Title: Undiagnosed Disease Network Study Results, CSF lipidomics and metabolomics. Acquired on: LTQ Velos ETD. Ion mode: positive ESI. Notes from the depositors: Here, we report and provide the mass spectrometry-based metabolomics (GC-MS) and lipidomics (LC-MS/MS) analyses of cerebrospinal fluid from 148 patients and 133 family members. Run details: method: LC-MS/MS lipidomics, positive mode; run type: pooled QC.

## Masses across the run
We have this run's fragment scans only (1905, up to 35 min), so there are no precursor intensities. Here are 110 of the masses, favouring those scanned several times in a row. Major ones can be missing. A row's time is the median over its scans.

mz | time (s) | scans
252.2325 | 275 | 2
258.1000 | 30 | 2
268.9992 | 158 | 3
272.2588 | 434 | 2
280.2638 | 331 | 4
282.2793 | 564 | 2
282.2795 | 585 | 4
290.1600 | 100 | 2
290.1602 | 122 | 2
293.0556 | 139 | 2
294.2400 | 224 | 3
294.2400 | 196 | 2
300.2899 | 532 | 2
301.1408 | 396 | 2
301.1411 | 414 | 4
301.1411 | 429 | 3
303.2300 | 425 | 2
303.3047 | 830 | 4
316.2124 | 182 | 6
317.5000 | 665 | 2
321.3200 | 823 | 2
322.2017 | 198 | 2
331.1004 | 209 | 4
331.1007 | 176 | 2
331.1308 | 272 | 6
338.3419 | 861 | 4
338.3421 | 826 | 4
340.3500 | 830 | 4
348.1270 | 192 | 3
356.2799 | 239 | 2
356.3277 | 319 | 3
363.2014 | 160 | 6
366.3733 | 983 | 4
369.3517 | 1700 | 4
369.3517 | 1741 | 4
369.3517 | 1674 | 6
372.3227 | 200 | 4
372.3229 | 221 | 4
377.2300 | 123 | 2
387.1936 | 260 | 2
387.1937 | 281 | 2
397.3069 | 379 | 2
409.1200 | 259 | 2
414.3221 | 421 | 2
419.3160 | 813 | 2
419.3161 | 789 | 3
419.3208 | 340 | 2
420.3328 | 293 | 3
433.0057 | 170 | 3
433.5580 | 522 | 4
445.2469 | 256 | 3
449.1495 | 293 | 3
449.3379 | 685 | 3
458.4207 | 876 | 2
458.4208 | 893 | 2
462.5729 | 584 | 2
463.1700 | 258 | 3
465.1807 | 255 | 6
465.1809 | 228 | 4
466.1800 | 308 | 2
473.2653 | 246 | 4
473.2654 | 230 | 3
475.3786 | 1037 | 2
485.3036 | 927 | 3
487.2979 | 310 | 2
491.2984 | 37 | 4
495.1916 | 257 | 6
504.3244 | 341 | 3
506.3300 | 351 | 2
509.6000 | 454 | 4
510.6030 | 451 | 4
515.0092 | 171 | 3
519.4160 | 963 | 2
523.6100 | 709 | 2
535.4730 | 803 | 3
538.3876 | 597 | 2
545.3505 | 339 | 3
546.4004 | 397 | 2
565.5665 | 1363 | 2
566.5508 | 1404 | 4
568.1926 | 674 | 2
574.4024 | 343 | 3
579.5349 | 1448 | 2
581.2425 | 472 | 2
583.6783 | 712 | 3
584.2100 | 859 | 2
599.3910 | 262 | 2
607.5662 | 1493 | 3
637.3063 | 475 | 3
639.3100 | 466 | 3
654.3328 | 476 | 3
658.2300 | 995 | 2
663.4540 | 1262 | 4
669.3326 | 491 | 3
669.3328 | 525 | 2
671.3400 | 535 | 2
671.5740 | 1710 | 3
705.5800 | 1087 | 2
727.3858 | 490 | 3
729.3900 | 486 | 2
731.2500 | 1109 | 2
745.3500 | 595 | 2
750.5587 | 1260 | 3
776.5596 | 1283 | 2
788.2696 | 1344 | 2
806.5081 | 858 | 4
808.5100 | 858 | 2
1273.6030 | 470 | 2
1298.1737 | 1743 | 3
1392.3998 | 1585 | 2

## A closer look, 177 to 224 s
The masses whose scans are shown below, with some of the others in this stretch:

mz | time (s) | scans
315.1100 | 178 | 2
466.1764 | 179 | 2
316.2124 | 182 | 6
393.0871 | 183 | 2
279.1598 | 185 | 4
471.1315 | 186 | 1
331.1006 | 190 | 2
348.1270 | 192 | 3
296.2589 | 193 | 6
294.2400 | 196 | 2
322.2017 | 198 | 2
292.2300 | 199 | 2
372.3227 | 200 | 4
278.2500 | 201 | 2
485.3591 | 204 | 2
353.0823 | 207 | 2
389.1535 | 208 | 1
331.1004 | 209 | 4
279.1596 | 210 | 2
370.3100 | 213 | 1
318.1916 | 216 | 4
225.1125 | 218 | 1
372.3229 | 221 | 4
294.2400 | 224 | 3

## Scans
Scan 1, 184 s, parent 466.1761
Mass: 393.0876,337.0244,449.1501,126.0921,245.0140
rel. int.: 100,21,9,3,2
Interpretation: Unknown.

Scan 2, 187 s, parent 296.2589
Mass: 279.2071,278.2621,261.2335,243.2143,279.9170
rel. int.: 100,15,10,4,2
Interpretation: Ion formula C18H34NO2+; adduct and structure open. A better scan would help confirm this. Much of the strong signal is not assigned to this ion.

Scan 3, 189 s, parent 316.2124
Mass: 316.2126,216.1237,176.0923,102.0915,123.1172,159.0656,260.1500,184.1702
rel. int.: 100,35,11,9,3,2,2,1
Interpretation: Tentatively COC(=O)CCC(=O)OCCN1C(C)(C)CC(O)CC1(C)C (C16H29NO5, [M+H]+).
Possible structures for C16H29NO5 [M+H]+ (probability):
  COC(=O)CCC(=O)OCCN1C(C)(C)CC(O)CC1(C)C, p=64%
  C=C(CC(=O)OC)OOCCN1C(C)(C)CC(O)CC1(C)C, p=6%
  COC(=O)CCC(=O)OCCN1C(C)(C)CCC(O)C1(C)C, p=3%
  other, p=27%

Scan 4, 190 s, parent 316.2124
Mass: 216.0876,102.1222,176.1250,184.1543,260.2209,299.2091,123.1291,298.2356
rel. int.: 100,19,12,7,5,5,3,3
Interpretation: Best ion formula, uncertain: C16H30NO5+.

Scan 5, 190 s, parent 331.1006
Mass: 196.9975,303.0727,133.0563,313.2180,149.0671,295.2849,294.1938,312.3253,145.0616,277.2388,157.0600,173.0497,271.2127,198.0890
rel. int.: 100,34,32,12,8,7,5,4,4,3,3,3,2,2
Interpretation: Best ion formula, uncertain: C18H19O4S+. A better scan would help confirm this.

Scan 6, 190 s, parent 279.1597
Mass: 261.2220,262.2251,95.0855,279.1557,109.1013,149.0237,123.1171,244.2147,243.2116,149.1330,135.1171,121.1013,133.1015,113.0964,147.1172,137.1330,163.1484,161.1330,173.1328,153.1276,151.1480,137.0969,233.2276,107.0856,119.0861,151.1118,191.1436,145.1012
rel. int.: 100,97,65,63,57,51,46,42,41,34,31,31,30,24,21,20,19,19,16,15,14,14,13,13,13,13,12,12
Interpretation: Mass differences fit C5H8O4 to 147.1172, C6H10O4 to 133.1015. Likely formula C16H22O4 ([M+H]+, ion C16H23O4+).
Possible structures for C16H22O4 [M+H]+ (probability):
  Dibutyl phthalate, CCCCOC(=O)c1ccccc1C(=O)OCCCC, p=14%
  Diisobutyl phthalate, CC(C)COC(=O)c1ccccc1C(=O)OCC(C)C, p=11%
  MEHP, CCCCC(CC)COC(=O)c1ccccc1C(=O)O, p=4%
  Octyl hydrogen phthalate, CCCCCCCCOC(=O)c1ccccc1C(=O)O, p=3%
  other, p=68%

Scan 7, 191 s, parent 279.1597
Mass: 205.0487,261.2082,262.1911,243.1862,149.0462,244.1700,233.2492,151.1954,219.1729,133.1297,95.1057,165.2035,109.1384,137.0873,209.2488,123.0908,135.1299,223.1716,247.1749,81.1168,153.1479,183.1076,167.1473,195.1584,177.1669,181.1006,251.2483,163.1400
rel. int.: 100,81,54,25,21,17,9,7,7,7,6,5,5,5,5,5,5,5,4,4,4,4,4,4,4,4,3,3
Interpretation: Ion formula C16H23O4+; adduct and structure open. A better scan would help confirm this. Much of the strong signal is not assigned to this ion.

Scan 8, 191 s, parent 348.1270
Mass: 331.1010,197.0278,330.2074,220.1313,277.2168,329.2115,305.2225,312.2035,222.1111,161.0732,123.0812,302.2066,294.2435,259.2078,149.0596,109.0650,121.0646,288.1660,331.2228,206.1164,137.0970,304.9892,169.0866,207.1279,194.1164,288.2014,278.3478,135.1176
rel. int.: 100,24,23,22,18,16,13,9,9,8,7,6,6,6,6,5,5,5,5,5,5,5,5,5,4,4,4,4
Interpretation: Mass differences fit NH3 to 331.1010. Best ion formula, uncertain: C18H22NO4S+. This ion alone may not settle the call.

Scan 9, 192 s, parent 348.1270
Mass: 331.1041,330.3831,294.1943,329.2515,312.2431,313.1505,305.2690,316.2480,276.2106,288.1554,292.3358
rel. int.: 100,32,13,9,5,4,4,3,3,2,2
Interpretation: Best ion formula, uncertain: C18H22NO4S+. This ion alone may not settle the call.

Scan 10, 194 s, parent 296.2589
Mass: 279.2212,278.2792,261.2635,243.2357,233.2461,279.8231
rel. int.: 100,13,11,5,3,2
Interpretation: Best ion formula, uncertain: C18H34NO2+.

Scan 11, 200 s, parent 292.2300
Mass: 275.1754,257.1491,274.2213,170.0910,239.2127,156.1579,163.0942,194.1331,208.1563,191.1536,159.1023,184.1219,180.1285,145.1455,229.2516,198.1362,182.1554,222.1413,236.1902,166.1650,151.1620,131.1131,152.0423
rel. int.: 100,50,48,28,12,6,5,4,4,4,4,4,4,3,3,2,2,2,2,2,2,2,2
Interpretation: Mass differences fit H2O to 274.2213. Ion formula C18H30NO2+; adduct and structure open. A better scan would help confirm this. Much of the strong signal is not assigned to this ion.

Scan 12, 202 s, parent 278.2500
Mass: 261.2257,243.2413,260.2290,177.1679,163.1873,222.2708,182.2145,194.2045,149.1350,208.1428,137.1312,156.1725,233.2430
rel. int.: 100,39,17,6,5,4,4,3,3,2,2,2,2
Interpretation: Ion formula C18H32NO+; adduct and structure open. A better scan would help confirm this.

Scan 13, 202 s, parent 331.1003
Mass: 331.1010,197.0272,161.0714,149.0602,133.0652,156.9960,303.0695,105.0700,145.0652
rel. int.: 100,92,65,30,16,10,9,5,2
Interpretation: Putatively 4,4'-Sulfonylbis[2-(prop-2-en-1-yl)phenol] (C18H18O4S, [M+H]+): O=S(=O)(c1ccc(O)c(CC=C)c1)c1ccc(O)c(CC=C)c1

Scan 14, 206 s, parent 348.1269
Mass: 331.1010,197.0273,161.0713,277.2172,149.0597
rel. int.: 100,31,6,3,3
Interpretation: Mass differences fit NH3 to 331.1010. [M+NH4]+ of C18H18O4S; probably 4,4'-Sulfonylbis[2-(prop-2-en-1-yl)phenol], C=CCc1cc(S(=O)(=O)c2ccc(O)c(CC=C)c2)ccc1O or a near isomer.
Possible structures for C18H18O4S [M+NH4]+ (probability):
  4,4'-Sulfonylbis[2-(prop-2-en-1-yl)phenol], C=CCc1cc(S(=O)(=O)c2ccc(O)c(CC=C)c2)ccc1O, p=45%
  1-prop-2-enoxy-4-(4-prop-2-enoxyphenyl)sulfonylbenzene, C=CCOc1ccc(S(=O)(=O)c2ccc(OCC=C)cc2)cc1, p=12%
  other, p=43%

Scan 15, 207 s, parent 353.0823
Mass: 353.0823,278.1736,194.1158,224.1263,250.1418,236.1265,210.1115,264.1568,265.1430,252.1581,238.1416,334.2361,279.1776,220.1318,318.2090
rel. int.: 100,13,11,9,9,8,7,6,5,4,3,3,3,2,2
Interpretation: Elutes with scan 13, and together they fit one molecule, C18H18O4S, as [M+H]+ there and [M+Na]+ here. That would make the ion C18H18NaO4S+.

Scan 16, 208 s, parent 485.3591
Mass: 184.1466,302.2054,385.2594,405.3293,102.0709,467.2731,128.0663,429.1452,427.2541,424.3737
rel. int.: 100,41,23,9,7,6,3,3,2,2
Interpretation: Likely formula C26H48N2O6 ([M+H]+, ion C26H49N2O6+). A better scan would help confirm this.
Possible structures for C26H48N2O6 [M+H]+ (probability):
  CC1(C)CC(OC(=O)CCC(=O)OC2CC(C)(C)N(CCO)C(C)(C)C2)CC(C)(C)N1CCO, p=18%
  CC1(C)CC(O)CC(C)(C)N1CCOC(=O)CCC(=O)OCCN1C(C)(C)CC(O)CC1(C)C (in silico), p=7%
  CCON1C(C)(C)CC(OC(=O)CCC(=O)OC2CC(C)(C)N(OCC)C(C)(C)C2)CC1(C)C, p=5%
  CC(O)N1C(C)(C)CC(OC(=O)CCC(=O)OC2CC(C)(C)N(C(C)O)C(C)(C)C2)CC1(C)C, p=4%
  other, p=66%

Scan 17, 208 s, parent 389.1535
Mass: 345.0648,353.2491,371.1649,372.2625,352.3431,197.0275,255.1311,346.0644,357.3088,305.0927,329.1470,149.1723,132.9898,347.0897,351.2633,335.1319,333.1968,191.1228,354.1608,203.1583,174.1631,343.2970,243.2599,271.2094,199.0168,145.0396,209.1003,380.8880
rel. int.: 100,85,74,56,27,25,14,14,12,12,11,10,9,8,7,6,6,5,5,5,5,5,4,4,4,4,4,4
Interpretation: Best ion formula, uncertain: C20H25N2O4S+. This ion alone may not settle the call. Much of the strong signal is not assigned to this ion.

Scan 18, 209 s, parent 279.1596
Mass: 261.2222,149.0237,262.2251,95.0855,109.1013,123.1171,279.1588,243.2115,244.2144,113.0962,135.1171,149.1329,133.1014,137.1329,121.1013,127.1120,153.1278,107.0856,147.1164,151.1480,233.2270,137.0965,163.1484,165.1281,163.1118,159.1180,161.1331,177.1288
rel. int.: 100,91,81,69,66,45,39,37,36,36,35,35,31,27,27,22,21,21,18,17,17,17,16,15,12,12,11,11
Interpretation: Mass differences fit C5H8O4 to 147.1164, C6H10O4 to 133.1014. Likely formula C16H22O4 ([M+H]+, ion C16H23O4+). Class: Benzene and substituted derivatives.
Possible structures for C16H22O4 [M+H]+ (probability):
  Dibutyl phthalate, CCCCOC(=O)c1ccccc1C(=O)OCCCC, p=14%
  Diisobutyl phthalate, CC(C)COC(=O)c1ccccc1C(=O)OCC(C)C, p=11%
  MEHP, CCCCC(CC)COC(=O)c1ccccc1C(=O)O, p=4%
  Octyl hydrogen phthalate, CCCCCCCCOC(=O)c1ccccc1C(=O)O, p=3%
  other, p=68%

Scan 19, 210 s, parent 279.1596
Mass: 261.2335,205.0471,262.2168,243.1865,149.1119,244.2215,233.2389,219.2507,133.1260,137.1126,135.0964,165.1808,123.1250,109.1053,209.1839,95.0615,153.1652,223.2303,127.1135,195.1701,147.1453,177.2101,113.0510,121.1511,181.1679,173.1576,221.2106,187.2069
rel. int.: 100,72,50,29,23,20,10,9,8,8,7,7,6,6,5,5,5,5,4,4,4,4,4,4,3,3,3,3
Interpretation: Ion formula C16H23O4+; adduct and structure open. A better scan would help confirm this. Much of the strong signal is not assigned to this ion.

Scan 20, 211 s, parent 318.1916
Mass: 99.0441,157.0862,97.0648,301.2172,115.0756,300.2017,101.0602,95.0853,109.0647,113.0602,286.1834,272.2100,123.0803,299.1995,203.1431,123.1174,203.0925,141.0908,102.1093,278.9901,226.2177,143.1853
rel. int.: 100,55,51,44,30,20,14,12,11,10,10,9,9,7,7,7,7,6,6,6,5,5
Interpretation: Best ion formula, uncertain: C15H28NO6+.

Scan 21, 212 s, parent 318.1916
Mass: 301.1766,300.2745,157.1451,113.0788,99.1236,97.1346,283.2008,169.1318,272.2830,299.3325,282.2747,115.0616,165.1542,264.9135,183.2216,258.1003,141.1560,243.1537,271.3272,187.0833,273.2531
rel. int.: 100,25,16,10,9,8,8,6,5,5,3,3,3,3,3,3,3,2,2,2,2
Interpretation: Ion formula C15H28NO6+; adduct and structure open. A better scan would help confirm this.

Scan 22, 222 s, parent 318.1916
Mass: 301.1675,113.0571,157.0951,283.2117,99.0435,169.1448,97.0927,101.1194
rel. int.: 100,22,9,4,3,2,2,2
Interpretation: Best ion formula, uncertain: C15H28NO6+. A better scan would help confirm this.

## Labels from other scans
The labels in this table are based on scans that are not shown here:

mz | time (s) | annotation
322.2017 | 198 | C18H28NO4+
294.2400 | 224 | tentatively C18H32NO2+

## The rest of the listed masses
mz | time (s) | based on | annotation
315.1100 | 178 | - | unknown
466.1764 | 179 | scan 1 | unknown
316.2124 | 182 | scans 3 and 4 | tentatively COC(=O)CCC(=O)OCCN1C(C)(C)CC(O)CC1(C)C, C16H29NO5 [M+H]+, usually a lab contaminant
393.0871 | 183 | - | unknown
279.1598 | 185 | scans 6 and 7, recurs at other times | probably C16H22O4 [M+H]+ (perhaps background, or a peak's tail)
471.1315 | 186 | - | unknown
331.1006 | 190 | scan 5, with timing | probably [M+H]+ of the molecule that gives 348.1270 (likely 4,4'-Sulfonylbis[2-(prop-2-en-1-yl)phenol] or an isomer), usually a lab contaminant
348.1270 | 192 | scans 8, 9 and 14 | likely 4,4'-Sulfonylbis[2-(prop-2-en-1-yl)phenol] or an isomer, C18H18O4S [M+NH4]+, usually a lab contaminant
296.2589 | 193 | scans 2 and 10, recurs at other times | probably C18H34NO2+ (the spectrum may be mixed) (perhaps background, or a peak's tail)
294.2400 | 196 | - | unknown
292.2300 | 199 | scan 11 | probably C18H30NO2+ (the spectrum may be mixed)
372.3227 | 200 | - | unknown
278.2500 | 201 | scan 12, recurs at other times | probably C18H32NO+ (perhaps background, or a peak's tail)
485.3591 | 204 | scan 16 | probably C26H48N2O6 [M+H]+
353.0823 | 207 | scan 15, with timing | probably [M+Na]+ of the molecule that gives 331.1004 (putatively 4,4'-Sulfonylbis[2-(prop-2-en-1-yl)phenol]), usually a lab contaminant
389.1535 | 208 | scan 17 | tentatively C20H25N2O4S+ (the spectrum may be mixed)
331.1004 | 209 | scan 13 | putatively 4,4'-Sulfonylbis[2-(prop-2-en-1-yl)phenol], C18H18O4S [M+H]+, usually a lab contaminant
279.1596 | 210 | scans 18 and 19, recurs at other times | probably C16H22O4 [M+H]+ (perhaps background, or a peak's tail)
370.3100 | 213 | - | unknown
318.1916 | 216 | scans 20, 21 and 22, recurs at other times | tentatively C15H28NO6+ (perhaps background, or a peak's tail)
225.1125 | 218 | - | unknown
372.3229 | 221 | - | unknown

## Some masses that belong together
- At 192 s, 2 masses probably come from one molecule, likely 4,4'-Sulfonylbis[2-(prop-2-en-1-yl)phenol] or an isomer (C18H18O4S), usually a lab contaminant: 348.1270 [M+NH4]+ and 331.1006 [M+H]+.
- At 209 s, 2 masses probably come from one molecule, putatively 4,4'-Sulfonylbis[2-(prop-2-en-1-yl)phenol] (C18H18O4S), usually a lab contaminant: 331.1004 [M+H]+ and 353.0823 [M+Na]+.